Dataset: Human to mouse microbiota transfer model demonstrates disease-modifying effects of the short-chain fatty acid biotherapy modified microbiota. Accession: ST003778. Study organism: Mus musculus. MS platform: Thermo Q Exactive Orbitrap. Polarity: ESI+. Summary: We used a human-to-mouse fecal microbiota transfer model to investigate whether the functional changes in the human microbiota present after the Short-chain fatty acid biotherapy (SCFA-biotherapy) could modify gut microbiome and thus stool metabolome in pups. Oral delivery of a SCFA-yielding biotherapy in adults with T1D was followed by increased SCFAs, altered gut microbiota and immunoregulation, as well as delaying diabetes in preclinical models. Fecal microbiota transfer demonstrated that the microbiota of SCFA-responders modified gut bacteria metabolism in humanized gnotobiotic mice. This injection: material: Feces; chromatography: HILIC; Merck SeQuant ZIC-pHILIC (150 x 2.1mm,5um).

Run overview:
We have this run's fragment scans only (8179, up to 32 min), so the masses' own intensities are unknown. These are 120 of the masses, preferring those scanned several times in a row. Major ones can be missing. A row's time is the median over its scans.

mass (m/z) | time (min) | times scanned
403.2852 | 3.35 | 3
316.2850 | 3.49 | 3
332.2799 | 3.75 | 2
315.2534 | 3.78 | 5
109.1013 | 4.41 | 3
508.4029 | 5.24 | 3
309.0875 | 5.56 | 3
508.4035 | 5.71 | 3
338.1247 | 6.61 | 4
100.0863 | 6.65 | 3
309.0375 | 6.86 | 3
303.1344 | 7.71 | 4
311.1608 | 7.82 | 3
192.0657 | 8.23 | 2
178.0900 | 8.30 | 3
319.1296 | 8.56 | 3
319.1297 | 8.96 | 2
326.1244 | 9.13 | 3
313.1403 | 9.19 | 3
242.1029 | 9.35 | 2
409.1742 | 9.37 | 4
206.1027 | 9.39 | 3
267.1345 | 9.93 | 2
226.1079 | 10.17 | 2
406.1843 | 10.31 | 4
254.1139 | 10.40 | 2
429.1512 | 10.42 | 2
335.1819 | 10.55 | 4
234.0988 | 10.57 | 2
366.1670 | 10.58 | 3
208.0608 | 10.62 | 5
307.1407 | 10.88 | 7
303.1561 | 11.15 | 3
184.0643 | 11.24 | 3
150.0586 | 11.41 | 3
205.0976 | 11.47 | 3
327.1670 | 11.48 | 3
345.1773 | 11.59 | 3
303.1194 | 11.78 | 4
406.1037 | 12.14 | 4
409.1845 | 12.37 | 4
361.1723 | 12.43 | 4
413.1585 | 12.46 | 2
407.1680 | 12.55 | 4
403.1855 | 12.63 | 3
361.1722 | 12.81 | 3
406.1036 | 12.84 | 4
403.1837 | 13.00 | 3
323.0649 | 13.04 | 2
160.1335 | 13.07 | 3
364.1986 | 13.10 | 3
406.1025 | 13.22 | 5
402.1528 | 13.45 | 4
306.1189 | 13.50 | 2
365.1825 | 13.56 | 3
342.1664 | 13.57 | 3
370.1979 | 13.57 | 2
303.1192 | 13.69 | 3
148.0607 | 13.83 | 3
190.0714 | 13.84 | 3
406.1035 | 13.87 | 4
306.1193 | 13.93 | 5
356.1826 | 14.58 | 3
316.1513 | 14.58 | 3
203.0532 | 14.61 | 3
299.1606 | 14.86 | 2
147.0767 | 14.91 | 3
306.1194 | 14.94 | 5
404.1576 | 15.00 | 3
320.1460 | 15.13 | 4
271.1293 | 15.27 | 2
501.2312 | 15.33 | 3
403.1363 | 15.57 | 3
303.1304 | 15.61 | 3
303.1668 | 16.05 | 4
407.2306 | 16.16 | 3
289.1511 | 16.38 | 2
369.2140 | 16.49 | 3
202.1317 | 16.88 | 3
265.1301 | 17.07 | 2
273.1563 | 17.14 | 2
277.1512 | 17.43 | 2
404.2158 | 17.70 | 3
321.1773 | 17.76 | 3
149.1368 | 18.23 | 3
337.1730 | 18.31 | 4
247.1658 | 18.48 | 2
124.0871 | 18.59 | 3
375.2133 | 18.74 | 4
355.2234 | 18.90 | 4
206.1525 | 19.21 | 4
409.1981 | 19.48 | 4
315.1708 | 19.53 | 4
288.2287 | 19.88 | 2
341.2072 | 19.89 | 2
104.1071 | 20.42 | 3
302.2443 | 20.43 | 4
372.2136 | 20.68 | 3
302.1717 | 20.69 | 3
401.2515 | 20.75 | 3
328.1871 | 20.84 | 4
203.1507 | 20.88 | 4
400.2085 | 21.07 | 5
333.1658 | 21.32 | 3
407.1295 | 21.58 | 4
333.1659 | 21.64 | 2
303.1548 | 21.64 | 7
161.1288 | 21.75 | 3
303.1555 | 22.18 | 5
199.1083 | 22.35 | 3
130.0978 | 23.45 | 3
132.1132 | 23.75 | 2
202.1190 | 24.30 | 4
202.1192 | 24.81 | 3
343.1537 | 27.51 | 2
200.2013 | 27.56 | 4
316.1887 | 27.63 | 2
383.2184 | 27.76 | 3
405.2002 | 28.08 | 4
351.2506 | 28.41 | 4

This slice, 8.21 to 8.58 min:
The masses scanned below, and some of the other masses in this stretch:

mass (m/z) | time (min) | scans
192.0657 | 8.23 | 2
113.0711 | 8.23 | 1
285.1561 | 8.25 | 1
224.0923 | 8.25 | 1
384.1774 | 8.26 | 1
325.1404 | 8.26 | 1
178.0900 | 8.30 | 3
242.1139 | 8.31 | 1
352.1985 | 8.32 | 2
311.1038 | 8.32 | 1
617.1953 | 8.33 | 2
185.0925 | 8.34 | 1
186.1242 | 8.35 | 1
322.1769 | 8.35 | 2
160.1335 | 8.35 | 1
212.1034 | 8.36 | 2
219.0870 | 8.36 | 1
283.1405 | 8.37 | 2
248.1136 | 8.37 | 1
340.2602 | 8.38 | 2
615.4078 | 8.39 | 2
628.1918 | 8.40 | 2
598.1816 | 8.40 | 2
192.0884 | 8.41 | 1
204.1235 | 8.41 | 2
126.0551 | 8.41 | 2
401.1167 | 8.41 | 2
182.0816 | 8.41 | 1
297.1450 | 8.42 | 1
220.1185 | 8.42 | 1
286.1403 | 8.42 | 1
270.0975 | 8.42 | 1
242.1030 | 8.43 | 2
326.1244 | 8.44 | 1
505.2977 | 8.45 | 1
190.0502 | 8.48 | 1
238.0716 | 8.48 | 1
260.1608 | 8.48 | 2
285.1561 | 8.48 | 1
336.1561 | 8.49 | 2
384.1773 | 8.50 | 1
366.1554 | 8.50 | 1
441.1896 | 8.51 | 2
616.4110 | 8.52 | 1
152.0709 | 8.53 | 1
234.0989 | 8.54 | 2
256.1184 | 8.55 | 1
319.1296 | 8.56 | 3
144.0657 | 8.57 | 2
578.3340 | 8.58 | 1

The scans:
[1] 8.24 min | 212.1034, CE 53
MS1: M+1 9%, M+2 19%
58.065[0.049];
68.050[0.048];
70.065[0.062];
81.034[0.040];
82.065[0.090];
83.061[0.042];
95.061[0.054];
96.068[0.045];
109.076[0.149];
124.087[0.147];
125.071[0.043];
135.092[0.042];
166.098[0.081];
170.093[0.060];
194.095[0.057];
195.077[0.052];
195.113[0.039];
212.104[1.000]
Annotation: [M+H]+ of C9H13N3O3: N-Acetyl-3-methylhistidine, CC(=O)NC(Cc1cncn1C)C(=O)O. Likely class: Carboxylic acids and derivatives.
Candidates for C9H13N3O3 [M+H]+, with the chance of each: N-Acetyl-3-methylhistidine, CC(=O)NC(Cc1cncn1C)C(=O)O 0.94; none of these 0.06
Peak formulas, by exact mass: 58.065 C3H8N+; 68.050 C4H6N+; 70.065 C4H8N+; 81.034 C5H5O+; 82.065 C5H8N+; 83.061 C4H7N2+ (*c1cncn1C); 95.061 C5H7N2+ (*Cc1cncn1C); 109.076 C6H9N2+; 124.087 C6H10N3+; 125.071 C6H9N2O+; 135.092 C8H11N2+; 166.098 C8H12N3O+; 170.093 C7H12N3O2+; 195.077 C9H11N2O3+; 212.104 C9H14N3O3+ precursor

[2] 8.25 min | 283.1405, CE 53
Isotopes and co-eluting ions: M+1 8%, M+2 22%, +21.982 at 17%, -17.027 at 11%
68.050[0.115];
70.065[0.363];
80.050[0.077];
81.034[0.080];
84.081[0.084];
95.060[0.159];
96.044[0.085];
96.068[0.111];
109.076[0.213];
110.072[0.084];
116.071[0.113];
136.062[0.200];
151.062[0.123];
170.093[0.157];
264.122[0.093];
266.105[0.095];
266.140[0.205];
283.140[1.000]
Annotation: Best ion formula, uncertain: C12H19N4O4+.
Peak formulas, by exact mass: 68.050 C4H6N+; 70.065 C4H8N+; 80.050 C5H6N+; 81.034 C5H5O+; 84.081 C5H10N+; 95.060 C5H7N2+; 96.044 C5H6NO+; 109.076 C6H9N2+; 110.072 C5H8N3+; 116.071 C5H10NO2+; 151.062 C6H7N4O+; 170.093 C7H12N3O2+; 264.122 C12H16N4O3+•; 283.140 C12H19N4O4+ precursor

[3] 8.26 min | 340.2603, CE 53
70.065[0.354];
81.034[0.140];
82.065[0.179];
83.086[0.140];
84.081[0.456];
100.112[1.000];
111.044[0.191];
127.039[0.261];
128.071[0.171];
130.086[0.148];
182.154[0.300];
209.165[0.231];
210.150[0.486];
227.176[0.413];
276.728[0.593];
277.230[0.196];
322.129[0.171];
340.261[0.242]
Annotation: By mass alone: 130.086 C6H12NO2+, 128.071 C6H10NO2+, 127.039 C6H7O3+, 111.044 C6H7O2+, 100.112 C6H14N+, 84.081 C5H10N+, 83.086 C6H11+, 82.065 C5H8N+, 81.034 C5H5O+, 70.065 C4H8N+. Possible markers: 84.081 (lysine or pipecolate immonium), 70.065 (proline immonium). Formula: undetermined. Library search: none. The spectrum may be mixed.

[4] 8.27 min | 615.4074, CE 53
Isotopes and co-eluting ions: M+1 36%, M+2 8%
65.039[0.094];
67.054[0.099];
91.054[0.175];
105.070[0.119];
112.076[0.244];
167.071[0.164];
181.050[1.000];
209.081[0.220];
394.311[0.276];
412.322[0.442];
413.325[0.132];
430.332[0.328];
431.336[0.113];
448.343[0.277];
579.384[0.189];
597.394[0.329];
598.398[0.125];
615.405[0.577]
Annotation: By mass alone: 167.071 C9H11O3+, 112.076 C6H10NO+, 105.070 C8H9+, 91.054 C7H7+, 67.054 C5H7+, 65.039 C5H5+. Possible markers: 91.054 (benzyl or tropylium). Formula: undetermined. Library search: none.

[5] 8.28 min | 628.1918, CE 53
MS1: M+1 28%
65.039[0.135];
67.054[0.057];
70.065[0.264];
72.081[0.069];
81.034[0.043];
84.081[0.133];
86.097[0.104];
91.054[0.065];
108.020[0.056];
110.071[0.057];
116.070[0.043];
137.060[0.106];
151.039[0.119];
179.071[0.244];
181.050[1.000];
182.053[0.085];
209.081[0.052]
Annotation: By mass alone: 137.060 C8H9O2+, 110.071 C5H8N3+, 91.054 C7H7+, 86.097 C5H12N+, 84.081 C5H10N+, 72.081 C4H10N+, 70.065 C4H8N+, 67.054 C5H7+, 65.039 C5H5+. Possible markers: 70.065 (proline immonium). Formula: undetermined. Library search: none.

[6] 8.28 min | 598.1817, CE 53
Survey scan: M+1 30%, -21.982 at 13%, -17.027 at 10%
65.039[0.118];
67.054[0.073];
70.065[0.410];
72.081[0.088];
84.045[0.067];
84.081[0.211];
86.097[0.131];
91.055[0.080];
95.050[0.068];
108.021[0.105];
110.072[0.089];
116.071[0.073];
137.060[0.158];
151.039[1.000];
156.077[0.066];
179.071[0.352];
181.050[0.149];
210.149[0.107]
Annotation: By mass alone: 156.077 C6H10N3O2+, 137.060 C8H9O2+, 116.071 C5H10NO2+, 110.072 C5H8N3+, 95.050 C6H7O+, 91.055 C7H7+, 86.097 C5H12N+, 84.081 C5H10N+, 84.045 C4H6NO+, 72.081 C4H10N+, 70.065 C4H8N+, 67.054 C5H7+, 65.039 C5H5+. Possible markers: 84.081 (lysine or pipecolate immonium), 70.065 (proline immonium). Formula: undetermined. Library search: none.

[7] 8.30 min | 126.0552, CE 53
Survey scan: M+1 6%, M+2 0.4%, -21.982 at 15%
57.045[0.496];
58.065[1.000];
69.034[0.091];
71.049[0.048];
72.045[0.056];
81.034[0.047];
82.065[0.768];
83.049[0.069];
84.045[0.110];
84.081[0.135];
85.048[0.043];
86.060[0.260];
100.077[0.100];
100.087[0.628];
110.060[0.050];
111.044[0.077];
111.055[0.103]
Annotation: Ion formula C6H8NO2+; adduct and structure open.
Peak formulas, by exact mass: 69.034 C4H5O+; 71.049 C4H7O+; 72.045 C3H6NO+; 81.034 C5H5O+; 82.065 C5H8N+; 83.049 C5H7O+; 84.045 C4H6NO+

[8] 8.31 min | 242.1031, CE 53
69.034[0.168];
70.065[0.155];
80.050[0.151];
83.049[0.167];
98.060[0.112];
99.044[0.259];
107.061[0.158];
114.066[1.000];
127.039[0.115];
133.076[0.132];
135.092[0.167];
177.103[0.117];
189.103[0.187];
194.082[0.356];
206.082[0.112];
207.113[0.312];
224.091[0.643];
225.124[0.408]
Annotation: Best ion formula, uncertain: C11H16NO5+. This ion alone may not settle the call. The spectrum may be mixed.

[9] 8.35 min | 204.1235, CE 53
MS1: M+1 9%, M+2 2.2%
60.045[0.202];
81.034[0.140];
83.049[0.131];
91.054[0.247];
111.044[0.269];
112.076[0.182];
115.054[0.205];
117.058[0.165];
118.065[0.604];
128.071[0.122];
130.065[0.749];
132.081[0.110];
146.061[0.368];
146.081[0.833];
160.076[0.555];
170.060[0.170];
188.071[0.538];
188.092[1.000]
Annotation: Best ion formula, uncertain: C9H18NO4+.
Peak formulas, by exact mass: 60.045 C2H6NO+; 81.034 C5H5O+; 83.049 C5H7O+; 91.054 C7H7+; 111.044 C6H7O2+; 112.076 C6H10NO+; 115.054 C9H7+; 117.058 C8H7N+•; 118.065 C8H8N+; 128.071 C6H10NO2+; 132.081 C9H10N+; 146.081 C6H12NO3+; 188.092 C8H14NO4+

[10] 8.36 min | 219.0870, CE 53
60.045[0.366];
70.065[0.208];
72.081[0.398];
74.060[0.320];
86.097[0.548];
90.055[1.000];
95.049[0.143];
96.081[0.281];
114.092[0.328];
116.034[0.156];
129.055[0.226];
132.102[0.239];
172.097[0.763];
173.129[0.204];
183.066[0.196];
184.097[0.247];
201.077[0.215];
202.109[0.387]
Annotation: By mass alone: 129.055 C6H9O3+, 114.092 C6H12NO+, 96.081 C6H10N+, 95.049 C6H7O+, 90.055 C3H8NO2+, 74.060 C3H8NO+, 72.081 C4H10N+, 70.065 C4H8N+, 60.045 C2H6NO+. Possible markers: 70.065 (proline immonium). Formula: undetermined. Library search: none. The spectrum may be mixed.

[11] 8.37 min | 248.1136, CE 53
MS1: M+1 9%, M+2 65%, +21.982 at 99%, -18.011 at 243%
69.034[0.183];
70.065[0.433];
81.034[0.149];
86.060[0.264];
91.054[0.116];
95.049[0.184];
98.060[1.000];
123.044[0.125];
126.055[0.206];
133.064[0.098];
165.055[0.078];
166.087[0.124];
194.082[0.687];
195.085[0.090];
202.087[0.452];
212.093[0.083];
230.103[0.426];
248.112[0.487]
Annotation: Best ion formula, uncertain: C10H18NO6+. The call may need more than this one scan.
Peak formulas, by exact mass: 69.034 C4H5O+; 70.065 C4H8N+; 81.034 C5H5O+; 86.060 C4H8NO+; 91.054 C7H7+; 95.049 C6H7O+; 98.060 C5H8NO+; 123.044 C7H7O2+; 126.055 C6H8NO2+; 165.055 C9H9O3+; 166.087 C9H12NO2+; 194.082 C10H12NO3+; 230.103 C10H16NO5+; 248.112 C10H18NO6+ precursor

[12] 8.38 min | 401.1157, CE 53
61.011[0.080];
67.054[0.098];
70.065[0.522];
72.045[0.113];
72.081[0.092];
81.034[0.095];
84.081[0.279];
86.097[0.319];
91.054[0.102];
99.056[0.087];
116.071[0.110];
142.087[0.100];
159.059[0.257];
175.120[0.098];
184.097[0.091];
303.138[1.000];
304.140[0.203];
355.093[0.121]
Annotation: [M+H]+ of C13H25N2O8PS; best candidate, uncertain: S-acetylphosphopantotheine, CC(=O)SCCNC(=O)CCNC(=O)C(O)C(C)(C)COP(=O)(O)O. The spectrum may be mixed.
Candidates for C13H25N2O8PS [M+H]+, with the chance of each: S-acetylphosphopantotheine, CC(=O)SCCNC(=O)CCNC(=O)C(O)C(C)(C)COP(=O)(O)O 0.63; none of these 0.37
Peak formulas, by exact mass: 61.011 C2H5S+; 67.054 C5H7+; 70.065 C4H8N+; 72.045 C3H6NO+; 72.081 C4H10N+; 81.034 C5H5O+; 84.081 C5H10N+; 86.097 C5H12N+; 91.054 C7H7+; 99.056 C4H7N2O+; 116.071 C5H10NO2+; 142.087 C7H12NO2+; 159.059 C6H11N2OS+; 184.097 C9H14NO3+; 303.138 C13H23N2O4S+

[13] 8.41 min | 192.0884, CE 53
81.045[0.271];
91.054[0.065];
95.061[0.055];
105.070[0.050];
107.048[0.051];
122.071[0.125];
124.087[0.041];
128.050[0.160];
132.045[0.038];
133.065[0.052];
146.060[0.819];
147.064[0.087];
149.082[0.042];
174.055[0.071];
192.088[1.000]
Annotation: Best ion formula, uncertain: C8H10N5O+. The call may need more than this one scan. The spectrum may be mixed.

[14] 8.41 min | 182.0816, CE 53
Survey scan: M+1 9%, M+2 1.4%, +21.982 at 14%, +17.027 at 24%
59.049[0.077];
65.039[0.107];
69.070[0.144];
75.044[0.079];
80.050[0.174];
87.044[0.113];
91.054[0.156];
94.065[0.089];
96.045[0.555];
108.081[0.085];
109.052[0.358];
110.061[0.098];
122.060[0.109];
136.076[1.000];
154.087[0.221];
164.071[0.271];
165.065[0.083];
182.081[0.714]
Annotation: Ion formula C9H12NO3+; adduct and structure open. Possibly formed in the source.
Peak formulas, by exact mass: 59.049 C3H7O+; 65.039 C5H5+; 69.070 C5H9+; 75.044 C3H7O2+; 80.050 C5H6N+; 87.044 C4H7O2+; 91.054 C7H7+; 94.065 C6H8N+; 96.045 C5H6NO+; 108.081 C7H10N+; 109.052 C6H7NO+•; 110.061 C6H8NO+; 122.060 C7H8NO+; 136.076 C8H10NO+; 154.087 C8H12NO2+; 164.071 C9H10NO2+; 182.081 C9H12NO3+ precursor

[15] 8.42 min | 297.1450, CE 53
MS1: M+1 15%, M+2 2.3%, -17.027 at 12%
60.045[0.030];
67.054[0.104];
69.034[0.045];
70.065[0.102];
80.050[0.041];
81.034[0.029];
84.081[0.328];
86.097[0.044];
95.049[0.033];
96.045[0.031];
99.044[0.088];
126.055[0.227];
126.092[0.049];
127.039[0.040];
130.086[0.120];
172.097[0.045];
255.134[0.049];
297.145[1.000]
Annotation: Likely formula C14H20N2O5 ([M+H]+, ion C14H21N2O5+). Likely class: Carboxylic acids and derivatives.
Candidates, with the chance of each: CC(=O)NC(CCCCn1cc(O)c(=O)cc1C)C(=O)O as [M+H]+ (in silico) 0.09; CC(=O)NC(CCCCn1ccc(=O)c(O)c1C)C(=O)O as [M+H]+ (in silico) 0.05; CC(=O)NC(CCCC[n+]1cc(O)cc(CO)c1)C(=O)O as [M]+ 0.05; none of these 0.81
Peak formulas, by exact mass: 60.045 C2H6NO+; 67.054 C5H7+; 69.034 C4H5O+; 70.065 C4H8N+; 80.050 C5H6N+; 81.034 C5H5O+; 84.081 C5H10N+; 86.097 C5H12N+; 95.049 C6H7O+; 96.045 C5H6NO+; 99.044 C5H7O2+; 126.055 C6H8NO2+; 126.092 C7H12NO+; 127.039 C6H7O3+; 130.086 C6H12NO2+; 172.097 C8H14NO3+; 255.134 C12H19N2O4+; 297.145 C14H21N2O5+ precursor

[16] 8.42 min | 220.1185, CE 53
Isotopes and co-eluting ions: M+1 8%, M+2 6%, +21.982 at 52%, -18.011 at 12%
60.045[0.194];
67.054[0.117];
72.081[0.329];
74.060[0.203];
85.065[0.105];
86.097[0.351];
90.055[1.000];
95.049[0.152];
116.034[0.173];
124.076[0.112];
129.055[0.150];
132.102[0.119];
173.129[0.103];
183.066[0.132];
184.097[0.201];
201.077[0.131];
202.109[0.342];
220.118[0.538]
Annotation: Likely pantothenic acid, CC(C)(CO)C(O)C(=O)NCCC(=O)O (C9H17NO5, [M+H]+).
Candidates for C9H17NO5 [M+H]+, with the chance of each: pantothenic acid, CC(C)(CO)C(O)C(=O)NCCC(=O)O 0.78; 3-[(3,5-dihydroxy-3-methylpentanoyl)amino]propanoic acid, CC(O)(CCO)CC(=O)NCCC(=O)O 0.03; none of these 0.19
Peak formulas, by exact mass: 60.045 C2H6NO+; 67.054 C5H7+; 72.081 C4H10N+; 74.060 C3H8NO+; 85.065 C5H9O+; 86.097 C5H12N+; 90.055 C3H8NO2+; 95.049 C6H7O+; 116.034 C4H6NO3+ (*C(=O)NCCC(=O)O); 124.076 C7H10NO+; 129.055 C6H9O3+; 132.102 C6H14NO2+; 184.097 C9H14NO3+; 202.109 C9H16NO4+; 220.118 C9H18NO5+ precursor

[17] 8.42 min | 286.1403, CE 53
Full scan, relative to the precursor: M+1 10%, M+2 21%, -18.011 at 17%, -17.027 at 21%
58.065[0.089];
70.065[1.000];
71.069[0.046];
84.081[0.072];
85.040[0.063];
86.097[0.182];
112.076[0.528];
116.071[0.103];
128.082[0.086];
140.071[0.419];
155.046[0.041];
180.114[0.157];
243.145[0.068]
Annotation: Likely formula C12H19N3O5 ([M+H]+, ion C12H20N3O5+).
Peak formulas, by exact mass: 58.065 C3H8N+; 70.065 C4H8N+; 84.081 C5H10N+; 85.040 C3H5N2O+; 86.097 C5H12N+; 112.076 C6H10NO+; 116.071 C5H10NO2+; 128.082 C5H10N3O+; 140.071 C7H10NO2+; 155.046 C6H7N2O3+; 180.114 C9H14N3O+

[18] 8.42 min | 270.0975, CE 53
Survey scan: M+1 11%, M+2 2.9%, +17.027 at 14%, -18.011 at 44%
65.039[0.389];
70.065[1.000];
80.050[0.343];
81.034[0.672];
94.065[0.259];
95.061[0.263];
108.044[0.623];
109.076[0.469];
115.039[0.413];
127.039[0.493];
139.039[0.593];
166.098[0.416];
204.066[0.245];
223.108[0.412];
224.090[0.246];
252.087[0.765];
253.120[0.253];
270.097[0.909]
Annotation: Best ion formula, uncertain: C12H16NO6+.
Peak formulas, by exact mass: 65.039 C5H5+; 70.065 C4H8N+; 80.050 C5H6N+; 81.034 C5H5O+; 94.065 C6H8N+; 108.044 C6H6NO+; 115.039 C5H7O3+; 127.039 C6H7O3+; 139.039 C7H7O3+; 204.066 C11H10NO3+; 252.087 C12H14NO5+; 270.097 C12H16NO6+ precursor

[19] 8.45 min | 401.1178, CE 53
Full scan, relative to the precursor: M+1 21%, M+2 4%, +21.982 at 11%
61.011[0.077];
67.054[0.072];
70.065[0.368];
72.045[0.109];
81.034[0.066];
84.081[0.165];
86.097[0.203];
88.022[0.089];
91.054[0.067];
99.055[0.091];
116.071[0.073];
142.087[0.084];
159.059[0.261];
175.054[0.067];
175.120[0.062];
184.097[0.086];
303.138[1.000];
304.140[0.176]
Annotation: By mass alone: 142.087 C7H12NO2+, 116.071 C5H10NO2+, 99.055 C4H7N2O+, 91.054 C7H7+, 86.097 C5H12N+, 84.081 C5H10N+, 81.034 C5H5O+, 72.045 C3H6NO+, 70.065 C4H8N+, 67.054 C5H7+. Possible markers: 86.097 (leucine or isoleucine immonium), 84.081 (lysine or pipecolate immonium), 70.065 (proline immonium). Formula: undetermined. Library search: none.

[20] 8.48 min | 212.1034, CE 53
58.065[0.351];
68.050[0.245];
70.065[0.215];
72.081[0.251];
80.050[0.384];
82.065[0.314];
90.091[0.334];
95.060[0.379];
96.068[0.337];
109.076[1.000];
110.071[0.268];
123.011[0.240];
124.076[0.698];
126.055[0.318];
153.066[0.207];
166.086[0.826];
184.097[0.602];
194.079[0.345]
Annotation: Candidate ion formulas, none certain: C9H14N3O3+ 0.97. If right, neutral C9H13N3O3, [M+H]+. If C9H14N3O3+: peaks explained: 153.066 C7H9N2O2+, 126.055 C6H8NO2+, 124.076 C7H10NO+, 110.071 C5H8N3+, 109.076 C6H9N2+, 95.060 C5H7N2+, 82.065 C5H8N+, 80.050 C5H6N+, 72.081 C4H10N+, 70.065 C4H8N+, 68.050 C4H6N+, 58.065 C3H8N+. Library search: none. The spectrum may be mixed.

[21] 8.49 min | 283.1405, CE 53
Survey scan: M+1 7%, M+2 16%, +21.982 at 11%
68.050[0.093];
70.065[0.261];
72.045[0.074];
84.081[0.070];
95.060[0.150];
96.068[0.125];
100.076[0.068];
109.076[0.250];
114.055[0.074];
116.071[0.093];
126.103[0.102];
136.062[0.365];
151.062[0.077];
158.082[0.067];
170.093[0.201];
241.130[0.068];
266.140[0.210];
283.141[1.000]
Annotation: Best ion formula, uncertain: C12H19N4O4+.
Peak formulas, by exact mass: 68.050 C4H6N+; 70.065 C4H8N+; 72.045 C3H6NO+; 84.081 C5H10N+; 95.060 C5H7N2+; 100.076 C5H10NO+; 109.076 C6H9N2+; 114.055 C5H8NO2+; 116.071 C5H10NO2+; 126.103 C6H12N3+; 151.062 C6H7N4O+; 158.082 C7H12NO3+; 170.093 C7H12N3O2+; 241.130 C10H17N4O3+; 283.141 C12H19N4O4+ precursor

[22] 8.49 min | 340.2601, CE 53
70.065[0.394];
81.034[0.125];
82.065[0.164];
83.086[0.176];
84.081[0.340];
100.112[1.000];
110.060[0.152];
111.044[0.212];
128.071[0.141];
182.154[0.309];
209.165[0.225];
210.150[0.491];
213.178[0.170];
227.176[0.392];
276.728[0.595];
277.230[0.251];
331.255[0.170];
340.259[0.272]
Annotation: By mass alone: 128.071 C6H10NO2+, 111.044 C6H7O2+, 110.060 C6H8NO+, 100.112 C6H14N+, 84.081 C5H10N+, 83.086 C6H11+, 82.065 C5H8N+, 81.034 C5H5O+, 70.065 C4H8N+. Possible markers: 84.081 (lysine or pipecolate immonium), 70.065 (proline immonium). Formula: undetermined. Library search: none. The spectrum may be mixed.

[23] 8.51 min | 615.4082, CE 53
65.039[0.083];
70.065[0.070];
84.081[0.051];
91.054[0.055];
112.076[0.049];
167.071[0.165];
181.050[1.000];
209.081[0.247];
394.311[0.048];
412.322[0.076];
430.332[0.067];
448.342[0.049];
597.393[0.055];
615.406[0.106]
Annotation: By mass alone: 167.071 C9H11O3+, 91.054 C7H7+, 84.081 C5H10N+, 70.065 C4H8N+, 65.039 C5H5+. Formula: undetermined. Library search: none. The spectrum may be mixed.

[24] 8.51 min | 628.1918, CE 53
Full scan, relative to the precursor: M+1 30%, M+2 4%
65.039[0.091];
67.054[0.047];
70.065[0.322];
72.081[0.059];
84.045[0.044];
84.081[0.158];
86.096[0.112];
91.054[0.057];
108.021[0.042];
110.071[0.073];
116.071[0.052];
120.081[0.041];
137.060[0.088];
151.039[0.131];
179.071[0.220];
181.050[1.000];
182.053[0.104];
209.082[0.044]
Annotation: By mass alone: 137.060 C8H9O2+, 116.071 C5H10NO2+, 110.071 C5H8N3+, 91.054 C7H7+, 86.096 C5H12N+, 84.081 C5H10N+, 72.081 C4H10N+, 70.065 C4H8N+, 65.039 C5H5+. Possible markers: 84.081 (lysine or pipecolate immonium), 70.065 (proline immonium). Formula: undetermined. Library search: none.

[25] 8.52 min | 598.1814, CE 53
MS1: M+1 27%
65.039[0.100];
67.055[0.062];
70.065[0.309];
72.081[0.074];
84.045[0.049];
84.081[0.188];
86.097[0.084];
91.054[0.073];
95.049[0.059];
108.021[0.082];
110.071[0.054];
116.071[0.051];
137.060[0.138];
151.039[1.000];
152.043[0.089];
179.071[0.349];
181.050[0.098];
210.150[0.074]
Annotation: By mass alone: 137.060 C8H9O2+, 116.071 C5H10NO2+, 110.071 C5H8N3+, 95.049 C6H7O+, 91.054 C7H7+, 86.097 C5H12N+, 84.081 C5H10N+, 72.081 C4H10N+, 70.065 C4H8N+, 67.055 C5H7+, 65.039 C5H5+. Possible markers: 84.081 (lysine or pipecolate immonium), 70.065 (proline immonium). Formula: undetermined. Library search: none.

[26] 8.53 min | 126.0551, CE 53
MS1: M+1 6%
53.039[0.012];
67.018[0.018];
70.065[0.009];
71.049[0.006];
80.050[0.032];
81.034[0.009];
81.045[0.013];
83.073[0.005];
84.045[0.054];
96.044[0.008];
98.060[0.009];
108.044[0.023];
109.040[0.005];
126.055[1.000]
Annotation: Ion formula C6H8NO2+; adduct and structure open.
Peak formulas, by exact mass: 53.039 C4H5+; 67.018 C4H3O+; 70.065 C4H8N+; 71.049 C4H7O+; 80.050 C5H6N+; 81.034 C5H5O+; 84.045 C4H6NO+; 96.044 C5H6NO+; 98.060 C5H8NO+; 108.044 C6H6NO+; 126.055 C6H8NO2+ precursor

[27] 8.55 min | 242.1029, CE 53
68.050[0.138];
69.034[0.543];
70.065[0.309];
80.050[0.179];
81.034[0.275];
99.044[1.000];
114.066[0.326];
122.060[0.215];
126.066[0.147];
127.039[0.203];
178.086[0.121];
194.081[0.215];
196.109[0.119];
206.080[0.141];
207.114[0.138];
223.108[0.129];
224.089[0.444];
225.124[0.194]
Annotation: By mass alone: 127.039 C6H7O3+, 126.066 C5H8N3O+, 122.060 C7H8NO+, 114.066 C4H8N3O+, 99.044 C5H7O2+, 81.034 C5H5O+, 80.050 C5H6N+, 70.065 C4H8N+, 69.034 C4H5O+, 68.050 C4H6N+. Possible markers: 70.065 (proline immonium). Formula: undetermined. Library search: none. The spectrum may be mixed.

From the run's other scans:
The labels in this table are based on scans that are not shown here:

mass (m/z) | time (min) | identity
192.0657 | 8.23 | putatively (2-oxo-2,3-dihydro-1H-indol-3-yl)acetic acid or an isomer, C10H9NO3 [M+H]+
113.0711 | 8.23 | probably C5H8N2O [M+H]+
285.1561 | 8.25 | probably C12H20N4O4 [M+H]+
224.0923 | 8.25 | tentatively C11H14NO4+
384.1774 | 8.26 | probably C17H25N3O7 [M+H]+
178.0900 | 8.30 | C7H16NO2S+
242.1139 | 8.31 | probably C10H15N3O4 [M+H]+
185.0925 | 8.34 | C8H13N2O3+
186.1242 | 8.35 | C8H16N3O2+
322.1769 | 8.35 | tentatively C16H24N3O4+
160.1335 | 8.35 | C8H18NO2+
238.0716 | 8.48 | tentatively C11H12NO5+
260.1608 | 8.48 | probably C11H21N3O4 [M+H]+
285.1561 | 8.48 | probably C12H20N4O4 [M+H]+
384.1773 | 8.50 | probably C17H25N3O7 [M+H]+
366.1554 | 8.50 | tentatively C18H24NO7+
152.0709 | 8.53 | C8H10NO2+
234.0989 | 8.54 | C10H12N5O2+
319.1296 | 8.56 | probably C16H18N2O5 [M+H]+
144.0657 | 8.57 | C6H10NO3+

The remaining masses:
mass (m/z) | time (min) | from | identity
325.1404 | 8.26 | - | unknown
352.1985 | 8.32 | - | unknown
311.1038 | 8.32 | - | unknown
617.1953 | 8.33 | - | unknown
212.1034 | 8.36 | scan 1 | N-Acetyl-3-methylhistidine, C9H13N3O3 [M+H]+
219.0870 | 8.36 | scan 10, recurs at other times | unknown (perhaps background, or a peak's tail)
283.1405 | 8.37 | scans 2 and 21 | tentatively C12H19N4O4+
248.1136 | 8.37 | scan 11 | tentatively C10H18NO6+
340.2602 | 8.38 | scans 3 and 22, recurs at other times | unknown (perhaps background, or a peak's tail)
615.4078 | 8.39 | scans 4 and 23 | unknown
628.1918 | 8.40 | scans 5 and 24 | unknown
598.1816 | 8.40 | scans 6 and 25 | unknown
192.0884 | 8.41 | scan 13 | tentatively C8H10N5O+ (the spectrum may be mixed)
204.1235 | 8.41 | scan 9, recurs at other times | tentatively C9H18NO4+ (perhaps background, or a peak's tail)
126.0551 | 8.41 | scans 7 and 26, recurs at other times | C6H8NO2+ (perhaps background, or a peak's tail)
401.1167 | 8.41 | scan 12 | tentatively S-acetylphosphopantotheine, C13H25N2O8PS [M+H]+ (the spectrum may be mixed)
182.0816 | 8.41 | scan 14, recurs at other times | C9H12NO3+ (perhaps background, or a peak's tail)
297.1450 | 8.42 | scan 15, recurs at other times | probably C14H20N2O5 [M+H]+ (perhaps background, or a peak's tail)
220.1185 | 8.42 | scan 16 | likely pantothenic acid, C9H17NO5 [M+H]+
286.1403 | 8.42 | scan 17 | probably C12H19N3O5 [M+H]+
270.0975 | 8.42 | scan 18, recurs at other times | tentatively C12H16NO6+ (perhaps background, or a peak's tail)
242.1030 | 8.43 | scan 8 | tentatively C11H16NO5+ (the spectrum may be mixed)
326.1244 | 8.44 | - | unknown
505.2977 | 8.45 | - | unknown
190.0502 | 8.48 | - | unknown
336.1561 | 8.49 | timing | probably [M+NH4]+ of the molecule that gives 319.1296 (C16H18N2O5)
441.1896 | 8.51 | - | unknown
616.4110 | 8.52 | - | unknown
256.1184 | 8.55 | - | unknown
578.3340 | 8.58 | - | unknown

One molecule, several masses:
- At 8.56 min, 2 masses probably come from one molecule, C16H18N2O5: 319.1296 [M+H]+ and 336.1561 [M+NH4]+.